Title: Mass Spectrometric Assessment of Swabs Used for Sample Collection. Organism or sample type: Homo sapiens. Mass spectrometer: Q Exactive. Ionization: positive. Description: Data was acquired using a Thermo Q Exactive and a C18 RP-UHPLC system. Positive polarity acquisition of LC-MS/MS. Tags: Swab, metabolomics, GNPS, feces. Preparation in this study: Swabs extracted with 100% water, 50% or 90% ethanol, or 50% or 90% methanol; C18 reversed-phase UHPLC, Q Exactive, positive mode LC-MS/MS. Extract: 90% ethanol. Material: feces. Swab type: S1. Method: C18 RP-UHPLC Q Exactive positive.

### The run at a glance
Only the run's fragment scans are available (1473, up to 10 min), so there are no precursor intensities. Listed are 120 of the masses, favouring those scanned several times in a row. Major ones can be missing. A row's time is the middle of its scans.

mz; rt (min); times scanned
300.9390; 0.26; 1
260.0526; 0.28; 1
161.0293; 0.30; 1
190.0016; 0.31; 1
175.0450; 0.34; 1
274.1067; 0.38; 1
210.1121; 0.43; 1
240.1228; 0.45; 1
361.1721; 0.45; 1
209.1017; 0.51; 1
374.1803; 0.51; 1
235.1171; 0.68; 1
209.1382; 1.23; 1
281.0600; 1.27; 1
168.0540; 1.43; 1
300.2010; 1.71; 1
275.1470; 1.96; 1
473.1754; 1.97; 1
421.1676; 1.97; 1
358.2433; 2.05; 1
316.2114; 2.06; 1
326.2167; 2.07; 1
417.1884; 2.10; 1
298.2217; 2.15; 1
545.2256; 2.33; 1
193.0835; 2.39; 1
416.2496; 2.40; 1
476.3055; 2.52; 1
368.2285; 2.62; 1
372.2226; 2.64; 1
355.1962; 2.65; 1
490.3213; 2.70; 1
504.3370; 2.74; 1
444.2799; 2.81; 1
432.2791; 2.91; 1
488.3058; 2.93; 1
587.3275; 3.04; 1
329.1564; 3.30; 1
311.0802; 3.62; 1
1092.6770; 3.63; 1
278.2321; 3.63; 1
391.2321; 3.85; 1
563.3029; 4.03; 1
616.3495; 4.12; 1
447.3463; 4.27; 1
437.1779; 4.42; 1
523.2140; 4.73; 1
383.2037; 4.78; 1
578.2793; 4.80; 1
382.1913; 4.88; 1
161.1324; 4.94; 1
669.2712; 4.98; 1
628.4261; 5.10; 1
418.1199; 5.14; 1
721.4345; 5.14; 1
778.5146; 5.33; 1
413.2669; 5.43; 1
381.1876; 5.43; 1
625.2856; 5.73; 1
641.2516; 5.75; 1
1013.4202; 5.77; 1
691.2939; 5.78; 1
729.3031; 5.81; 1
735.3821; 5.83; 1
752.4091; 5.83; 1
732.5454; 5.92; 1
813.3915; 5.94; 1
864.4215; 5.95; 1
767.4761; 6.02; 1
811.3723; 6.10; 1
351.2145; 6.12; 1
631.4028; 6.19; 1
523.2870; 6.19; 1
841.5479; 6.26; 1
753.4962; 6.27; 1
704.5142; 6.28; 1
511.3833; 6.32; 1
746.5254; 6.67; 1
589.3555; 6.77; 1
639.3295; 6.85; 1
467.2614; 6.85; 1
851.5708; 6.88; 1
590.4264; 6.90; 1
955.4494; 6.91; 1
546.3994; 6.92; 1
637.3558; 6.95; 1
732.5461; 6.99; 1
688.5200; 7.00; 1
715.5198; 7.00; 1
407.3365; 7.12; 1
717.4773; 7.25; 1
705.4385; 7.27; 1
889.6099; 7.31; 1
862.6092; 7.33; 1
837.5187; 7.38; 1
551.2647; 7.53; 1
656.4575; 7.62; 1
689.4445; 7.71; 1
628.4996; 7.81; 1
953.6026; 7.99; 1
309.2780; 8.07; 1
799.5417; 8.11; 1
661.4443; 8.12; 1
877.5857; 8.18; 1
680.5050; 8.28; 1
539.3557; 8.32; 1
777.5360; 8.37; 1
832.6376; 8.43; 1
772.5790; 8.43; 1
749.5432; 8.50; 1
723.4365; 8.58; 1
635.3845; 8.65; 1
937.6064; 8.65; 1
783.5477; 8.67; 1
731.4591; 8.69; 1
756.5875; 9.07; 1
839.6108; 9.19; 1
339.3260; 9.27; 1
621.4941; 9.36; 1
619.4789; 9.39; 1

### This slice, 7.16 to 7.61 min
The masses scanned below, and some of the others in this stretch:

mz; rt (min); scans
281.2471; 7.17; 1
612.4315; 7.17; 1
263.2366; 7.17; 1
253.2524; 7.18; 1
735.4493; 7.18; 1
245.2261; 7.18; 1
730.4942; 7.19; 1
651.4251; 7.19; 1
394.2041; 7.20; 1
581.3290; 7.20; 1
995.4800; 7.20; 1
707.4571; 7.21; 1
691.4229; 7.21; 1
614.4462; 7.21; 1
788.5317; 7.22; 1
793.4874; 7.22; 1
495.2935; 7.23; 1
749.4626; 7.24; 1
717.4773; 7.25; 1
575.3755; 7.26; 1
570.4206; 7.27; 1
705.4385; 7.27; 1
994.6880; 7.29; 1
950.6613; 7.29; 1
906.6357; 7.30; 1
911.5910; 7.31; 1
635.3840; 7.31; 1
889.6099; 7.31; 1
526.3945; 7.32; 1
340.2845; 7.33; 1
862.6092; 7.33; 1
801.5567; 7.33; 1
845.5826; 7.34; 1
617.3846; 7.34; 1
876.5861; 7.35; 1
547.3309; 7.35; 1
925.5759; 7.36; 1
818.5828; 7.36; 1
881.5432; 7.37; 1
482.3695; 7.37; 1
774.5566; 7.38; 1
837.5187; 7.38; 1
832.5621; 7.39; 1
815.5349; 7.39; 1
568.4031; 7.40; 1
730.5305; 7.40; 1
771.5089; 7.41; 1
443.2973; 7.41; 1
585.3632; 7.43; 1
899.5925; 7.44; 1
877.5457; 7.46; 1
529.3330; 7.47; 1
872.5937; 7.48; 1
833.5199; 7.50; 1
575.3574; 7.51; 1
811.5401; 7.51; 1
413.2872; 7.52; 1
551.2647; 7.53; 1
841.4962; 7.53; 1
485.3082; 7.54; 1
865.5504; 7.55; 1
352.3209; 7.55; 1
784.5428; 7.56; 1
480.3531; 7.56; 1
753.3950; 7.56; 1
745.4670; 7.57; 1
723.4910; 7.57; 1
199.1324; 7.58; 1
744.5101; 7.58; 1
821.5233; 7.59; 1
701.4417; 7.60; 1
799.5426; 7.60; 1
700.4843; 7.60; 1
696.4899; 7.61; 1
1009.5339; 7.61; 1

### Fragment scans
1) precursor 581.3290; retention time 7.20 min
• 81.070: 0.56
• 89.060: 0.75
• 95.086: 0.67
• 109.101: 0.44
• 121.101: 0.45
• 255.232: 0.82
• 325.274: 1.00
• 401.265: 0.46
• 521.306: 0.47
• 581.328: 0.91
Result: Candidate ion formulas, none certain: C26H49N2O12+ 0.10. By mass alone: 121.101 C9H13+, 109.101 C8H13+, 95.086 C7H11+, 89.060 C4H9O2+, 81.070 C6H9+. Often a marker: 89.060 (polyethylene glycol unit); isomers are possible.

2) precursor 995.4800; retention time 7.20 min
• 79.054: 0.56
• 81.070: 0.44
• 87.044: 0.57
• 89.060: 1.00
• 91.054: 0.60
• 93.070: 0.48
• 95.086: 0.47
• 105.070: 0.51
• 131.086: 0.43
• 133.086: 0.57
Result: By mass alone: 131.086 C10H11+, 105.070 C8H9+, 95.086 C7H11+, 93.070 C7H9+, 91.054 C7H7+, 89.060 C4H9O2+, 87.044 C4H7O2+, 81.070 C6H9+, 79.054 C6H7+. Often a marker: 91.054 (benzyl or tropylium), 89.060 (polyethylene glycol unit); isomers are possible.

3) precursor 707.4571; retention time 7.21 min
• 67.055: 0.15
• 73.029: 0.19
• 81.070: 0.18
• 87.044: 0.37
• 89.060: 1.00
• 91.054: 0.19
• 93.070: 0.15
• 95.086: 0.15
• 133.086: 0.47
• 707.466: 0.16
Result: Ion formula probably C34H68NaO13+. This ion alone may not settle the call. Estimated probability 0.63.
Fragment ions: 95.086 = C7H11+ | 93.070 = C7H9+ | 91.054 = C7H7+ | 89.060 = C4H9O2+ | 87.044 = C4H7O2+ | 81.070 = C6H9+ | 73.029 = C3H5O2+ | 67.055 = C5H7+

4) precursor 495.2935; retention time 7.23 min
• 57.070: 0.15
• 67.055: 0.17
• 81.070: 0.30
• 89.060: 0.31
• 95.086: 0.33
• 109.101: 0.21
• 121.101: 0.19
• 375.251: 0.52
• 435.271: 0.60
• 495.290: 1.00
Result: Candidate ion formulas, none certain: C25H44NaO8+ 0.11. By mass alone: 121.101 C9H13+, 109.101 C8H13+, 95.086 C7H11+, 89.060 C4H9O2+, 81.070 C6H9+, 67.055 C5H7+, 57.070 C4H9+. Often a marker: 89.060 (polyethylene glycol unit); isomers are possible.

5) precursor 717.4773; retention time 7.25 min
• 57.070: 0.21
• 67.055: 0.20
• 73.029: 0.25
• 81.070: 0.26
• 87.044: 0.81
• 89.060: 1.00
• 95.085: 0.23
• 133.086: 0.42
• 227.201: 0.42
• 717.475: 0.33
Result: Candidate ion formulas, none certain: C38H69O12+ 0.62. If right, neutral C38H68O12, [M+H]+. If C38H69O12+: assigned ions: 227.201 C14H27O2+, 95.085 C7H11+, 89.060 C4H9O2+, 87.044 C4H7O2+, 81.070 C6H9+, 73.029 C3H5O2+, 67.055 C5H7+, 57.070 C4H9+.

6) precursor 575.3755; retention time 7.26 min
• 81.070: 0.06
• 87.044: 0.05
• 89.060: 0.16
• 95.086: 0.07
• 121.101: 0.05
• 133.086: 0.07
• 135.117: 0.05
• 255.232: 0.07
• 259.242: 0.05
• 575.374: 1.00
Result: Candidate ion formulas, none certain: C30H55O10+ 0.24. By mass alone: 135.117 C10H15+, 121.101 C9H13+, 95.086 C7H11+, 89.060 C4H9O2+, 87.044 C4H7O2+, 81.070 C6H9+. Often a marker: 89.060 (polyethylene glycol unit); isomers are possible.

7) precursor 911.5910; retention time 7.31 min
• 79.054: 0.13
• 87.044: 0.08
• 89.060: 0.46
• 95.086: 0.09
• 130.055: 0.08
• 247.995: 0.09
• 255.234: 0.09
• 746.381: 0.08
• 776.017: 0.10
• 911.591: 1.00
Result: Likely CCCCCCCCCCCCCC(=O)OCCOCCOCCOCCOCCOCCOCCOCCOCCOCCOCCOCCOCCOCCOCCO or a close isomer (C44H88O17, [M+Na]+). Estimated probability 0.73. Likely class: Fatty Acyls. This ion alone may not settle the call.
Fragment ions: 911.591 = precursor | 95.086 = C7H11+ | 89.060 = C4H9O2+ | 87.044 = C4H7O2+ | 79.054 = C6H7+

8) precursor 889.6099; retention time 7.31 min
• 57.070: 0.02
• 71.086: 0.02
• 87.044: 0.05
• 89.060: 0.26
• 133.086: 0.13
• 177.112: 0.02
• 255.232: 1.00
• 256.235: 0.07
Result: Appears at about the same time as scan 7, and together they fit one molecule, C44H88O17, as [M+Na]+ there and [M+H]+ here. Tentatively CCCCCCCCCCCCCC(=O)OCCOCCOCCOCCOCCOCCOCCOCCOCCOCCOCCOCCOCCOCCOCCO or a related isomer (C44H88O17, [M+H]+). Estimated probability 0.63.
Fragment ions: 255.232 = C16H31O2+ | 89.060 = C4H9O2+ | 87.044 = C4H7O2+

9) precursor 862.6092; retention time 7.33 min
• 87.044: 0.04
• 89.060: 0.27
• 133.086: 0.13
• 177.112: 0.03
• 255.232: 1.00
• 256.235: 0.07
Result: Likely CCCCCCCCCCCCCC(=O)OCCOCCOCCOCCOCCOCCOCCOCCOCCOCCOCCOCCOCCOCCO or a close isomer (C42H84O16, [M+NH4]+). Estimated probability 0.77.
Fragment ions: 255.232 = C16H31O2+ | 89.060 = C4H9O2+

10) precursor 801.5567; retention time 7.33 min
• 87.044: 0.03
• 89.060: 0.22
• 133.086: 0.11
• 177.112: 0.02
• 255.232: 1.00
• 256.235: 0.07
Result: Likely CCCCCCCCCCCCCC(=O)OCCOCCOCCOCCOCCOCCOCCOCCOCCOCCOCCOCCOCCO or a close isomer (C40H80O15, [M+H]+). Estimated probability 0.75.
Fragment ions: 255.232 = C16H31O2+ | 89.060 = C4H9O2+

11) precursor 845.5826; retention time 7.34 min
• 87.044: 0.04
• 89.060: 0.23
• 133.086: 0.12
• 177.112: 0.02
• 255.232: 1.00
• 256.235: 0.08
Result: Elutes with scan 9, and together they fit one molecule, C42H84O16, as [M+NH4]+ there and [M+H]+ here. Tentatively CCCCCCCCCCCCCC(=O)OCCOCCOCCOCCOCCOCCOCCOCCOCCOCCOCCOCCOCCOCCO or a related isomer (C42H84O16, [M+H]+). Estimated probability 0.61.
Fragment ions: 255.232 = C16H31O2+ | 89.060 = C4H9O2+

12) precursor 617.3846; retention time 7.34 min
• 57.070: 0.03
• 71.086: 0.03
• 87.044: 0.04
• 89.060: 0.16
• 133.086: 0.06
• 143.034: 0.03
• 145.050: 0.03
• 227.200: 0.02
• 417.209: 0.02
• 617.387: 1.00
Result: Ion formula probably C30H58NaO11+. A better scan would help confirm this. Estimated probability 0.73.
Ranked candidates for C30H58O11 [M+Na]+: CCCCCCCCCCCCCC(=O)OCCOCCOCCOCCOCCOCCOCCOCC(=O)O (in silico): 14% | something else: 86%
Fragment ions: 617.387 = precursor | 417.209 = C18H34NaO9+ | 227.200 = C14H27O2+ | 145.050 = C6H9O4+ | 143.034 = C6H7O4+ | 89.060 = C4H9O2+ | 87.044 = C4H7O2+ | 71.086 = C5H11+ | 57.070 = C4H9+

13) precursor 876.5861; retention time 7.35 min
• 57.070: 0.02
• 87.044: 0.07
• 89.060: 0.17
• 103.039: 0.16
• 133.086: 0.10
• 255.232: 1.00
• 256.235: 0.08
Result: By mass alone: 103.039 C4H7O3+, 89.060 C4H9O2+, 87.044 C4H7O2+. Often a marker: 89.060 (polyethylene glycol unit); isomers are possible.

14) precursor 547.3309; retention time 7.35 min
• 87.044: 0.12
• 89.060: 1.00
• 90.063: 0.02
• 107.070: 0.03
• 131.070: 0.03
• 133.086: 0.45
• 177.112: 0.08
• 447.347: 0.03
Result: Likely dodecaethylene glycol, OCCOCCOCCOCCOCCOCCOCCOCCOCCOCCOCCOCCO or a close isomer (C24H50O13, [M+H]+). Estimated probability 0.82.
Ranked candidates for C24H50O13 [M+H]+: dodecaethylene glycol, OCCOCCOCCOCCOCCOCCOCCOCCOCCOCCOCCOCCO: 42% | something else: 58%
Fragment ions: 89.060 = C4H9O2+ | 87.044 = C4H7O2+

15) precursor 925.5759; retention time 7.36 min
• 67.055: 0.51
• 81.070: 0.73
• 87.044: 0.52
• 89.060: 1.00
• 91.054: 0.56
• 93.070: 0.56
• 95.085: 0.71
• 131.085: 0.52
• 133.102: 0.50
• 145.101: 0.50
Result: By mass alone: 145.101 C11H13+, 131.085 C10H11+, 95.085 C7H11+, 93.070 C7H9+, 91.054 C7H7+, 89.060 C4H9O2+, 87.044 C4H7O2+, 81.070 C6H9+, 67.055 C5H7+. Often a marker: 91.054 (benzyl or tropylium), 89.060 (polyethylene glycol unit); isomers are possible.

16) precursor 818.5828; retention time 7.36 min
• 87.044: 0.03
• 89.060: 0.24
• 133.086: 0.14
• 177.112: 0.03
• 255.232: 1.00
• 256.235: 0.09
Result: Elutes with scan 10, and together they fit one molecule, C40H80O15, as [M+H]+ there and [M+NH4]+ here. Likely CCCCCCCCCCCCCC(=O)OCCOCCOCCOCCOCCOCCOCCOCCOCCOCCOCCOCCOCCO or a close isomer (C40H80O15, [M+NH4]+). Estimated probability 0.78.
Fragment ions: 255.232 = C16H31O2+ | 89.060 = C4H9O2+

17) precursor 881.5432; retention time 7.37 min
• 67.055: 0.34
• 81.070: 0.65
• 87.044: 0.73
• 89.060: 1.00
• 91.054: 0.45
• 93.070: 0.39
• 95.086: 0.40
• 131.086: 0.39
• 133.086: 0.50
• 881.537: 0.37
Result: By mass alone: 131.086 C10H11+, 95.086 C7H11+, 93.070 C7H9+, 91.054 C7H7+, 89.060 C4H9O2+, 87.044 C4H7O2+, 81.070 C6H9+, 67.055 C5H7+. Often a marker: 91.054 (benzyl or tropylium), 89.060 (polyethylene glycol unit); isomers are possible.

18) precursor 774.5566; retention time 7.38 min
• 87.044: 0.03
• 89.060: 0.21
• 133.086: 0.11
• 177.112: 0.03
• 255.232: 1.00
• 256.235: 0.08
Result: Likely CCCCCCCCCCCCCC(=O)OCCOCCOCCOCCOCCOCCOCCOCCOCCOCCOCCOCCO or a close isomer (C38H76O14, [M+NH4]+). Estimated probability 0.71.
Fragment ions: 255.232 = C16H31O2+ | 89.060 = C4H9O2+

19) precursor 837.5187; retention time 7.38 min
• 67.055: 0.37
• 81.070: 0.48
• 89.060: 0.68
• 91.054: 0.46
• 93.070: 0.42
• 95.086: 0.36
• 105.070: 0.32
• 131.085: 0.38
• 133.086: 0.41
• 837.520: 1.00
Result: C40H78NaO16+; most likely C40H78O16 as [M+Na]+. No structure assigned. This ion alone may not settle the call. Estimated probability 0.90.
Fragment ions: 837.520 = precursor | 131.085 = C10H11+ | 105.070 = C8H9+ | 95.086 = C7H11+ | 93.070 = C7H9+ | 91.054 = C7H7+ | 89.060 = C4H9O2+ | 81.070 = C6H9+ | 67.055 = C5H7+

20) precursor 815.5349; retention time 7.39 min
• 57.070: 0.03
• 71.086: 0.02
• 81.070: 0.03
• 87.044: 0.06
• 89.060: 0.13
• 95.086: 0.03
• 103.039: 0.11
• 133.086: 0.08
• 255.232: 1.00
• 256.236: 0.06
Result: Elutes with scan 19, and the two masses fit one molecule, C40H78O16, as [M+Na]+ there and [M+H]+ here. That would make the ion C40H79O16+.
Fragment ions: 255.232 = C16H31O2+ | 103.039 = C4H7O3+ | 89.060 = C4H9O2+ | 87.044 = C4H7O2+

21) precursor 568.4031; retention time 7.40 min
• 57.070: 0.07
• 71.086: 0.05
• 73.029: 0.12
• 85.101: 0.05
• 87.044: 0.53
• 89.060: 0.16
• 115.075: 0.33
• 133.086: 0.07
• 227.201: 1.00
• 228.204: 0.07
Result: Tentatively CCCCCCCCCCCC(=O)OCCOCCOCCOCCOCCOCCOCCC(=O)OC or a related isomer (C28H54O10, [M+NH4]+). Estimated probability 0.51. Likely class: Fatty Acyls.
Ranked candidates for C28H54O10 [M+NH4]+: CCCCCCCCCCCC(=O)OCCOCCOCCOCCOCCOCCOCCC(=O)OC: 41% | CCCCCCCCCCCC(=O)OCCOCCOCCOCCOCCOCCOCCOC(C)=O: 26% | something else: 33%
Fragment ions: 227.201 = C14H27O2+ | 115.075 = C6H11O2+ | 89.060 = C4H9O2+ | 87.044 = C4H7O2+ | 85.101 = C6H13+ | 73.029 = C3H5O2+ | 71.086 = C5H11+ | 57.070 = C4H9+

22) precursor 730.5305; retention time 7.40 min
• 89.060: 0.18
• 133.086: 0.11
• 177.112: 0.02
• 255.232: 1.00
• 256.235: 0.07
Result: Likely CCCCCCCCCCCCCC(=O)OCCOCCOCCOCCOCCOCCOCCOCCOCCOCCOCCO or a close isomer (C36H72O13, [M+NH4]+). Estimated probability 0.74. Likely class: Fatty Acyls.
Fragment ions: 255.232 = C16H31O2+ | 89.060 = C4H9O2+

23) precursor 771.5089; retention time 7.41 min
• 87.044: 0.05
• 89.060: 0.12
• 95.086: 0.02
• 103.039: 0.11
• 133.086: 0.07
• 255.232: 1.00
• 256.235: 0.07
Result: Ion formula probably C38H75O15+. Estimated probability 0.60.
Ranked candidates for C38H74O15 [M+H]+: CCCCCCCCCCCCCC(=O)OCCOCCOCCOCCOCCOCCOCCOCCOCCOCCOCCOCC(=O)O (in silico): 19% | something else: 81%
Fragment ions: 255.232 = C16H31O2+ | 103.039 = C4H7O3+ | 89.060 = C4H9O2+ | 87.044 = C4H7O2+

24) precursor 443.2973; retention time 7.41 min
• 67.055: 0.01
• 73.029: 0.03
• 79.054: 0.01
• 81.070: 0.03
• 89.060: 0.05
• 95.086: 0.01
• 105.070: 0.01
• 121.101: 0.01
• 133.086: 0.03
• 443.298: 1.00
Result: C22H44NaO7+; most likely C22H44O7 as [M+Na]+. No structure assigned. This ion alone may not settle the call. Estimated probability 0.73.
Fragment ions: 443.298 = precursor | 121.101 = C9H13+ | 105.070 = C8H9+ | 95.086 = C7H11+ | 89.060 = C4H9O2+ | 81.070 = C6H9+ | 79.054 = C6H7+ | 73.029 = C3H5O2+ | 67.055 = C5H7+

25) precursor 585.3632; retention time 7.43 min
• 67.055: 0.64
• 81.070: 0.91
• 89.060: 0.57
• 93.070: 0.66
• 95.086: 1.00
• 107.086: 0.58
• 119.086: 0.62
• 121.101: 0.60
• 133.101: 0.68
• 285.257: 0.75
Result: Candidate ion formulas, none certain: C31H53O10+ 0.78. If C31H53O10+: fragments: 285.257 C21H33+, 121.101 C9H13+, 119.086 C9H11+, 107.086 C8H11+, 95.086 C7H11+, 93.070 C7H9+, 89.060 C4H9O2+, 81.070 C6H9+, 67.055 C5H7+.

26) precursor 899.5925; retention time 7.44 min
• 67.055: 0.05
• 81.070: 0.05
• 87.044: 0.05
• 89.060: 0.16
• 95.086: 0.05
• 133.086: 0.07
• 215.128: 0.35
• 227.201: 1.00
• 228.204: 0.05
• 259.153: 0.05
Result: Ion formula probably C45H87O17+. This ion alone may not settle the call. Estimated probability 0.65.
Fragment ions: 227.201 = C14H27O2+ | 215.128 = C11H19O4+ | 95.086 = C7H11+ | 89.060 = C4H9O2+ | 87.044 = C4H7O2+ | 81.070 = C6H9+ | 67.055 = C5H7+

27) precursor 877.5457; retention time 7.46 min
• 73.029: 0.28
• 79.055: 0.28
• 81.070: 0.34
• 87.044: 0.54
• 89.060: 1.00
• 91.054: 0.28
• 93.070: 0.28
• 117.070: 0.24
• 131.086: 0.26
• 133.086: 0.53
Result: Ion formula probably C43H82NaO16+. This ion alone may not settle the call. Estimated probability 0.69.
Fragment ions: 131.086 = C10H11+ | 117.070 = C9H9+ | 93.070 = C7H9+ | 91.054 = C7H7+ | 89.060 = C4H9O2+ | 87.044 = C4H7O2+ | 81.070 = C6H9+ | 79.055 = C6H7+ | 73.029 = C3H5O2+

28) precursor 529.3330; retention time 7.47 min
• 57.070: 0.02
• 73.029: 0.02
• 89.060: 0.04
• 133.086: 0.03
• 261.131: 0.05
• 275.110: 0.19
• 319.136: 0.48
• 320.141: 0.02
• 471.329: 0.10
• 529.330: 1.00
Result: Candidate ion formulas, none certain: C26H50NaO9+ 0.10. By mass alone: 89.060 C4H9O2+.

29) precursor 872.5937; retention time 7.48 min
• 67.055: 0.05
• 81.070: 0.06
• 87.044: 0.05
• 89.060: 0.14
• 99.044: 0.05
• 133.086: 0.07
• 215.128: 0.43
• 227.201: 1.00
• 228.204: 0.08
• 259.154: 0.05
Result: C43H86NO16+; most likely C43H82O16 as [M+NH4]+. No structure assigned. Estimated probability 0.75.
Ranked candidates for C43H82O16 [M+NH4]+: CCCCCCCCCCCC(=O)OCCOCCOCCOCCOCCOCCOCCOCCOCCOCCOCCOC(=O)CCCCCCCC(=O)O (in silico): 15% | something else: 85%
Fragment ions: 259.154 = C13H23O5+ | 227.201 = C14H27O2+ | 215.128 = C11H19O4+ | 99.044 = C5H7O2+ | 89.060 = C4H9O2+ | 87.044 = C4H7O2+ | 81.070 = C6H9+ | 67.055 = C5H7+

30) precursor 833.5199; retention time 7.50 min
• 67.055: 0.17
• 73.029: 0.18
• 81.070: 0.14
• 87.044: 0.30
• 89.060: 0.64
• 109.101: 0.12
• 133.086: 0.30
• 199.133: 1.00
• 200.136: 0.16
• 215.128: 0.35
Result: C41H78NaO15+; most likely C41H78O15 as [M+Na]+. No structure assigned. This ion alone may not settle the call. Estimated probability 0.79.
Fragment ions: 215.128 = C11H19O4+ | 199.133 = C11H19O3+ | 109.101 = C8H13+ | 89.060 = C4H9O2+ | 87.044 = C4H7O2+ | 81.070 = C6H9+ | 73.029 = C3H5O2+ | 67.055 = C5H7+

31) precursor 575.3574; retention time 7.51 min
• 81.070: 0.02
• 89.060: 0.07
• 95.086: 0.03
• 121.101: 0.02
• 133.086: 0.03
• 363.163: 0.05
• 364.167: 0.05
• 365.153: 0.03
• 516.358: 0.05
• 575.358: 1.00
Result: By mass alone: 121.101 C9H13+, 95.086 C7H11+, 89.060 C4H9O2+, 81.070 C6H9+. Often a marker: 89.060 (polyethylene glycol unit); isomers are possible.

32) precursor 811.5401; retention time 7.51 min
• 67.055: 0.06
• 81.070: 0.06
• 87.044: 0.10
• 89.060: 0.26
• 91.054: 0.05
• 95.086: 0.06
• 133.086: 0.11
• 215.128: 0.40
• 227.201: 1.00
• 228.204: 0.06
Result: Appears at about the same time as scan 30, and together they fit one molecule, C41H78O15, as [M+Na]+ there and [M+H]+ here. So this ion is probably C41H79O15+.
Fragment ions: 227.201 = C14H27O2+ | 215.128 = C11H19O4+ | 95.086 = C7H11+ | 91.054 = C7H7+ | 89.060 = C4H9O2+ | 87.044 = C4H7O2+ | 81.070 = C6H9+ | 67.055 = C5H7+

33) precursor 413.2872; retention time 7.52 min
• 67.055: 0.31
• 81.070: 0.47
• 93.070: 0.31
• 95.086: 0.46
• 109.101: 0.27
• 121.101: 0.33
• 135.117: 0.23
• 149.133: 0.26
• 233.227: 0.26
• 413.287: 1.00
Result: Candidate ion formulas, none certain: C27H41OS+ 0.15. By mass alone: 149.133 C11H17+, 135.117 C10H15+, 121.101 C9H13+, 109.101 C8H13+, 95.086 C7H11+, 93.070 C7H9+, 81.070 C6H9+, 67.055 C5H7+.

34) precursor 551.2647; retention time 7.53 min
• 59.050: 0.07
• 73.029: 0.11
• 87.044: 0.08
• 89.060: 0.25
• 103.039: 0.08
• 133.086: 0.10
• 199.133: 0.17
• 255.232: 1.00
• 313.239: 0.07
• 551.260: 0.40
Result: Candidate ion formulas, none certain: C32H39O8+ 0.26. By mass alone: 103.039 C4H7O3+, 89.060 C4H9O2+, 87.044 C4H7O2+, 73.029 C3H5O2+, 59.050 C3H7O+. Often a marker: 89.060 (polyethylene glycol unit); isomers are possible.

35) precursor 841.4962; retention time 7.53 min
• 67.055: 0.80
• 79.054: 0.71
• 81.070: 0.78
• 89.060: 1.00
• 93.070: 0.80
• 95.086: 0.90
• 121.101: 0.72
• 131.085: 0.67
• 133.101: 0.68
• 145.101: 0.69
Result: By mass alone: 145.101 C11H13+, 131.085 C10H11+, 121.101 C9H13+, 95.086 C7H11+, 93.070 C7H9+, 89.060 C4H9O2+, 81.070 C6H9+, 79.054 C6H7+, 67.055 C5H7+. Often a marker: 89.060 (polyethylene glycol unit); isomers are possible.

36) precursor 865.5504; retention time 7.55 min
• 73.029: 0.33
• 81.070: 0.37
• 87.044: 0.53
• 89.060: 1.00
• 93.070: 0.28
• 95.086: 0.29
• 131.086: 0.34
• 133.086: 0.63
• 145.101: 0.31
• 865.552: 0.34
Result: C42H82NaO16+; most likely C42H82O16 as [M+Na]+. No structure assigned. This ion alone may not settle the call. Estimated probability 0.84.
Fragment ions: 865.552 = precursor | 145.101 = C11H13+ | 131.086 = C10H11+ | 95.086 = C7H11+ | 93.070 = C7H9+ | 89.060 = C4H9O2+ | 87.044 = C4H7O2+ | 81.070 = C6H9+ | 73.029 = C3H5O2+

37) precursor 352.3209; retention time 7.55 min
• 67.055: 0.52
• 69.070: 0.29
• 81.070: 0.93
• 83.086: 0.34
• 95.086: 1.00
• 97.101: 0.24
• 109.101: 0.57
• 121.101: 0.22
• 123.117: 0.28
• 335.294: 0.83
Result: A weak lead: FA 22:3, C22H38O2, [M+NH4]+. Estimated probability 0.54.
Fragment ions: 335.294 = C22H39O2+ (NH3 lost) | 123.117 = C9H15+ | 121.101 = C9H13+ | 109.101 = C8H13+ | 97.101 = C7H13+ | 95.086 = C7H11+ | 83.086 = C6H11+ | 81.070 = C6H9+ | 69.070 = C5H9+ | 67.055 = C5H7+

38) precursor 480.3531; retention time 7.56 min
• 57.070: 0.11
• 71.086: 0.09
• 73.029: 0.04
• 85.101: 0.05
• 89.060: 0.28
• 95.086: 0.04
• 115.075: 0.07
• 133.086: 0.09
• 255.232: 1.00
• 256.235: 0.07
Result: Tentatively CCCCCCCCCCCC(=O)OCCOCCOCCOCCOCCOC(C)=O or a related isomer (C24H46O8, [M+NH4]+). Estimated probability 0.51.
Ranked candidates for C24H46O8 [M+NH4]+: CCCCCCCCCCCC(=O)OCCOCCOCCOCCOCCOC(C)=O: 44% | CCCCCCCCCCCC(=O)OCCOCCOCCOCCOCCC(=O)OC: 15% | CCCCCCCCCCCCCC(=O)OCCOCCOCCOCCOCC(=O)O (in silico): 3% | something else: 38%
Fragment ions: 255.232 = C16H31O2+ | 115.075 = C6H11O2+ | 89.060 = C4H9O2+ | 85.101 = C6H13+ | 73.029 = C3H5O2+ | 71.086 = C5H11+ | 57.070 = C4H9+

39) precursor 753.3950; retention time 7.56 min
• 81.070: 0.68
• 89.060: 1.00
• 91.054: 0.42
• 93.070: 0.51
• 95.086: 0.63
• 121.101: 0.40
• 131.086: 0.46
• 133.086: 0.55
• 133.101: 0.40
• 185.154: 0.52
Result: Candidate ion formulas, none certain: C41H57N2O11+ 0.18. By mass alone: 131.086 C10H11+, 121.101 C9H13+, 95.086 C7H11+, 93.070 C7H9+, 91.054 C7H7+, 89.060 C4H9O2+, 81.070 C6H9+. Often a marker: 91.054 (benzyl or tropylium), 89.060 (polyethylene glycol unit); isomers are possible.

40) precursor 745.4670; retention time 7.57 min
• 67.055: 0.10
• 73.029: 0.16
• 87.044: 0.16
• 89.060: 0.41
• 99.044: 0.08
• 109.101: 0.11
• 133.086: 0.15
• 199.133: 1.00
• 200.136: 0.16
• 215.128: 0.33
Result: C37H70NaO13+; most likely C37H70O13 as [M+Na]+. No structure assigned. This ion alone may not settle the call. Estimated probability 0.73.
Fragment ions: 215.128 = C11H19O4+ | 199.133 = C11H19O3+ | 109.101 = C8H13+ | 99.044 = C5H7O2+ | 89.060 = C4H9O2+ | 87.044 = C4H7O2+ | 73.029 = C3H5O2+ | 67.055 = C5H7+

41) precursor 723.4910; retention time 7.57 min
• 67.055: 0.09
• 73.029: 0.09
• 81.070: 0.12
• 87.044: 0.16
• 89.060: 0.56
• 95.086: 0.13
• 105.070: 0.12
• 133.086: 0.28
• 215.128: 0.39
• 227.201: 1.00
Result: Ion formula probably C37H71O13+. This ion alone may not settle the call. Estimated probability 0.58.
Fragment ions: 227.201 = C14H27O2+ | 215.128 = C11H19O4+ | 105.070 = C8H9+ | 95.086 = C7H11+ | 89.060 = C4H9O2+ | 87.044 = C4H7O2+ | 81.070 = C6H9+ | 73.029 = C3H5O2+ | 67.055 = C5H7+

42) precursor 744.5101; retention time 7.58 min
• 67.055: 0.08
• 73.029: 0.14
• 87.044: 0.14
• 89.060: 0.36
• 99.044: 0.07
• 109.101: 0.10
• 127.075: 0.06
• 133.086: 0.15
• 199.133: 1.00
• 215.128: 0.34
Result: C36H74NO14+; most likely C36H70O14 as [M+NH4]+. No structure assigned. Estimated probability 0.82.
Fragment ions: 215.128 = C11H19O4+ | 199.133 = C11H19O3+ | 127.075 = C7H11O2+ | 109.101 = C8H13+ | 99.044 = C5H7O2+ | 89.060 = C4H9O2+ | 87.044 = C4H7O2+ | 73.029 = C3H5O2+ | 67.055 = C5H7+

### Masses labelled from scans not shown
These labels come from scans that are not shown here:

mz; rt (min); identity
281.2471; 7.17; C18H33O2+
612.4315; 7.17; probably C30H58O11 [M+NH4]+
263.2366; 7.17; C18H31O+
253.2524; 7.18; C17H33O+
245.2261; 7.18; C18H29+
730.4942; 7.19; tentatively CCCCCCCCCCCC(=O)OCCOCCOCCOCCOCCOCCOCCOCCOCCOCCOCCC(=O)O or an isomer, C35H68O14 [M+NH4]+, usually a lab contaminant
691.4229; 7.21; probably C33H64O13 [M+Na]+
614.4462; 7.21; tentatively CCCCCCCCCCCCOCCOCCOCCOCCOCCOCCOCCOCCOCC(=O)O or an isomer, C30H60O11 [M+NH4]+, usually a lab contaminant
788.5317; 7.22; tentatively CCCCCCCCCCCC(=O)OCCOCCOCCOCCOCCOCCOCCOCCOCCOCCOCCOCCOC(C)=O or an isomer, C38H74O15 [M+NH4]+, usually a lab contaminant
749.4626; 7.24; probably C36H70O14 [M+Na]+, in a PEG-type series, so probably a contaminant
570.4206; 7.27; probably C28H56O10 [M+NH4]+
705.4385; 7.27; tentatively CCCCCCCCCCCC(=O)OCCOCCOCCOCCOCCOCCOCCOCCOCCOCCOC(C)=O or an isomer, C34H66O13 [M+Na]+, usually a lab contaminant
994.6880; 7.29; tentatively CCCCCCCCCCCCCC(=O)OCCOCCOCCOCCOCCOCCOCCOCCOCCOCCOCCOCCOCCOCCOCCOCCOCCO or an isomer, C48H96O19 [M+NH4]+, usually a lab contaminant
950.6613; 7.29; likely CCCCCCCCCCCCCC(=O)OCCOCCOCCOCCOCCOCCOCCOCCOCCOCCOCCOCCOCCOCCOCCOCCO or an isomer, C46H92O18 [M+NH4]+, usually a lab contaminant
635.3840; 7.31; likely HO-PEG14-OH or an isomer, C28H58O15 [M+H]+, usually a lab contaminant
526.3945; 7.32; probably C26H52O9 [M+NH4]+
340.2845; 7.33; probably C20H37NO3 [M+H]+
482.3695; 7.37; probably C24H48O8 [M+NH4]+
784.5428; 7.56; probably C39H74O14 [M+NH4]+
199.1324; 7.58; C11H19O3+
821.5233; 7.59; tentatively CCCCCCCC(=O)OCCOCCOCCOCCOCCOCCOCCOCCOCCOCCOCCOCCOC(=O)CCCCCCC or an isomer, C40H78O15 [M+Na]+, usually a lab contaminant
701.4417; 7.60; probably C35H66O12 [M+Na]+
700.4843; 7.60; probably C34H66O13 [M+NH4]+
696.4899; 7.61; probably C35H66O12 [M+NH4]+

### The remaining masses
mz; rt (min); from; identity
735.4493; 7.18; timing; probably [M+Na]+ of the molecule that gives 730.4942 (C35H68O14), usually a lab contaminant
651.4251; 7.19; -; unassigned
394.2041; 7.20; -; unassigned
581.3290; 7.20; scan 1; unassigned
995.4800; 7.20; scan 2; unassigned
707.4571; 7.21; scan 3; tentatively C34H68NaO13+
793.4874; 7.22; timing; probably [M+Na]+ of the molecule that gives 788.5317 (C38H74O15), usually a lab contaminant
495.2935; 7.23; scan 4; unassigned
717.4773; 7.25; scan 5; unassigned
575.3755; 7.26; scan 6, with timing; probably [M+Na]+ of the molecule that gives 570.4206 (C28H56O10)
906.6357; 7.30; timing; probably [M+NH4]+ of the molecule that gives 911.5910 (C44H88O17), usually a lab contaminant
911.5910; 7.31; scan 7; likely CCCCCCCCCCCCCC(=O)OCCOCCOCCOCCOCCOCCOCCOCCOCCOCCOCCOCCOCCOCCOCCO or an isomer, C44H88O17 [M+Na]+, usually a lab contaminant
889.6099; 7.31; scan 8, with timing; probably [M+H]+ of the molecule that gives 911.5910 (C44H88O17), usually a lab contaminant
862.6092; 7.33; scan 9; likely CCCCCCCCCCCCCC(=O)OCCOCCOCCOCCOCCOCCOCCOCCOCCOCCOCCOCCOCCOCCO or an isomer, C42H84O16 [M+NH4]+, usually a lab contaminant
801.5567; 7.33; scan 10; likely CCCCCCCCCCCCCC(=O)OCCOCCOCCOCCOCCOCCOCCOCCOCCOCCOCCOCCOCCO or an isomer, C40H80O15 [M+H]+, usually a lab contaminant
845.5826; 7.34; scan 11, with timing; probably [M+H]+ of the molecule that gives 862.6092 (C42H84O16), usually a lab contaminant
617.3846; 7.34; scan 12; tentatively C30H58NaO11+, in a PEG-type series, so probably a contaminant
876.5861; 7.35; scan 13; unassigned
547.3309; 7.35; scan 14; likely dodecaethylene glycol or an isomer, C24H50O13 [M+H]+, usually a lab contaminant
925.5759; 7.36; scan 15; unassigned
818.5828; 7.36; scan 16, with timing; probably [M+NH4]+ of the molecule that gives 801.5567 (C40H80O15), usually a lab contaminant
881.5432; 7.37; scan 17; unassigned
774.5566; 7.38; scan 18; likely CCCCCCCCCCCCCC(=O)OCCOCCOCCOCCOCCOCCOCCOCCOCCOCCOCCOCCO or an isomer, C38H76O14 [M+NH4]+, usually a lab contaminant
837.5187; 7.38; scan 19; probably C40H78O16 [M+Na]+
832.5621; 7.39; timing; probably [M+NH4]+ of the molecule that gives 837.5187 (C40H78O16)
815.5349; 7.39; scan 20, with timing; probably [M+H]+ of the molecule that gives 837.5187 (C40H78O16)
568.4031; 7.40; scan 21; tentatively CCCCCCCCCCCC(=O)OCCOCCOCCOCCOCCOCCOCCC(=O)OC or an isomer, C28H54O10 [M+NH4]+, usually a lab contaminant
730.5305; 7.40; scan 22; likely CCCCCCCCCCCCCC(=O)OCCOCCOCCOCCOCCOCCOCCOCCOCCOCCOCCO or an isomer, C36H72O13 [M+NH4]+, usually a lab contaminant
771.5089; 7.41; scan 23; tentatively C38H75O15+
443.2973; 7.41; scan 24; probably C22H44O7 [M+Na]+
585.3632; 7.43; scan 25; unassigned
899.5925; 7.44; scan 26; tentatively C45H87O17+
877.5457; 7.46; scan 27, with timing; probably [M+Na]+ of the molecule that gives 872.5937 (C43H82O16)
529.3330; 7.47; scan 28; unassigned
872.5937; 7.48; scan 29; probably C43H82O16 [M+NH4]+
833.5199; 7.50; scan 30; probably C41H78O15 [M+Na]+
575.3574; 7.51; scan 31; unassigned
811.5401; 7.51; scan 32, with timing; probably [M+H]+ of the molecule that gives 833.5199 (C41H78O15)
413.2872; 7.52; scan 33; unassigned
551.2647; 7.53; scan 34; unassigned
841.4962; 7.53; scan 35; unassigned
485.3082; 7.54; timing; probably [M+Na]+ of the molecule that gives 480.3531 (tentatively CCCCCCCCCCCC(=O)OCCOCCOCCOCCOCCOC(C)=O or an isomer), usually a lab contaminant
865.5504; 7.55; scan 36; probably C42H82O16 [M+Na]+, in a PEG-type series, so probably a contaminant
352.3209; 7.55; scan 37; tentatively FA 22:3, C22H38O2 [M+NH4]+
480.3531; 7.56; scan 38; tentatively CCCCCCCCCCCC(=O)OCCOCCOCCOCCOCCOC(C)=O or an isomer, C24H46O8 [M+NH4]+, usually a lab contaminant
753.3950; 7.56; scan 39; unassigned
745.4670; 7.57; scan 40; probably C37H70O13 [M+Na]+
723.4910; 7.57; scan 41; tentatively C37H71O13+
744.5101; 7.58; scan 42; probably C36H70O14 [M+NH4]+
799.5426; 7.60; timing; probably [M+H]+ of the molecule that gives 821.5233 (C40H78O15), usually a lab contaminant
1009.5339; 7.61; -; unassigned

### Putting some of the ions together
- At 7.19 min, 2 masses probably come from one molecule, tentatively CCCCCCCCCCCC(=O)OCCOCCOCCOCCOCCOCCOCCOCCOCCOCCOCCC(=O)O or an isomer (C35H68O14), usually a lab contaminant: 730.4942 [M+NH4]+ and 735.4493 [M+Na]+.
- At 7.22 min, 2 masses probably come from one molecule, tentatively CCCCCCCCCCCC(=O)OCCOCCOCCOCCOCCOCCOCCOCCOCCOCCOCCOCCOC(C)=O or an isomer (C38H74O15), usually a lab contaminant: 788.5317 [M+NH4]+ and 793.4874 [M+Na]+.
- At 7.27 min, 2 masses probably come from one molecule, C28H56O10: 570.4206 [M+NH4]+ and 575.3755 [M+Na]+.
- At 7.31 min, 3 masses probably come from one molecule, likely CCCCCCCCCCCCCC(=O)OCCOCCOCCOCCOCCOCCOCCOCCOCCOCCOCCOCCOCCOCCOCCO or an isomer (C44H88O17), usually a lab contaminant: 911.5910 [M+Na]+, 889.6099 [M+H]+ and 906.6357 [M+NH4]+.
- At 7.33 min, 2 masses probably come from one molecule, likely CCCCCCCCCCCCCC(=O)OCCOCCOCCOCCOCCOCCOCCOCCOCCOCCOCCOCCOCCOCCO or an isomer (C42H84O16), usually a lab contaminant: 862.6092 [M+NH4]+ and 845.5826 [M+H]+.
- At 7.33 min, 2 masses probably come from one molecule, likely CCCCCCCCCCCCCC(=O)OCCOCCOCCOCCOCCOCCOCCOCCOCCOCCOCCOCCOCCO or an isomer (C40H80O15), usually a lab contaminant: 801.5567 [M+H]+ and 818.5828 [M+NH4]+.
- At 7.38 min, 3 masses probably come from one molecule, C40H78O16: 837.5187 [M+Na]+, 815.5349 [M+H]+ and 832.5621 [M+NH4]+.
- At 7.48 min, 2 masses probably come from one molecule, C43H82O16: 872.5937 [M+NH4]+ and 877.5457 [M+Na]+.
- At 7.50 min, 2 masses probably come from one molecule, C41H78O15: 833.5199 [M+Na]+ and 811.5401 [M+H]+.
- At 7.56 min, 2 masses probably come from one molecule, tentatively CCCCCCCCCCCC(=O)OCCOCCOCCOCCOCCOC(C)=O or an isomer (C24H46O8), usually a lab contaminant: 480.3531 [M+NH4]+ and 485.3082 [M+Na]+.
- At 7.59 min, 2 masses probably come from one molecule, tentatively CCCCCCCC(=O)OCCOCCOCCOCCOCCOCCOCCOCCOCCOCCOCCOCCOC(=O)CCCCCCC or an isomer (C40H78O15), usually a lab contaminant: 821.5233 [M+Na]+ and 799.5426 [M+H]+.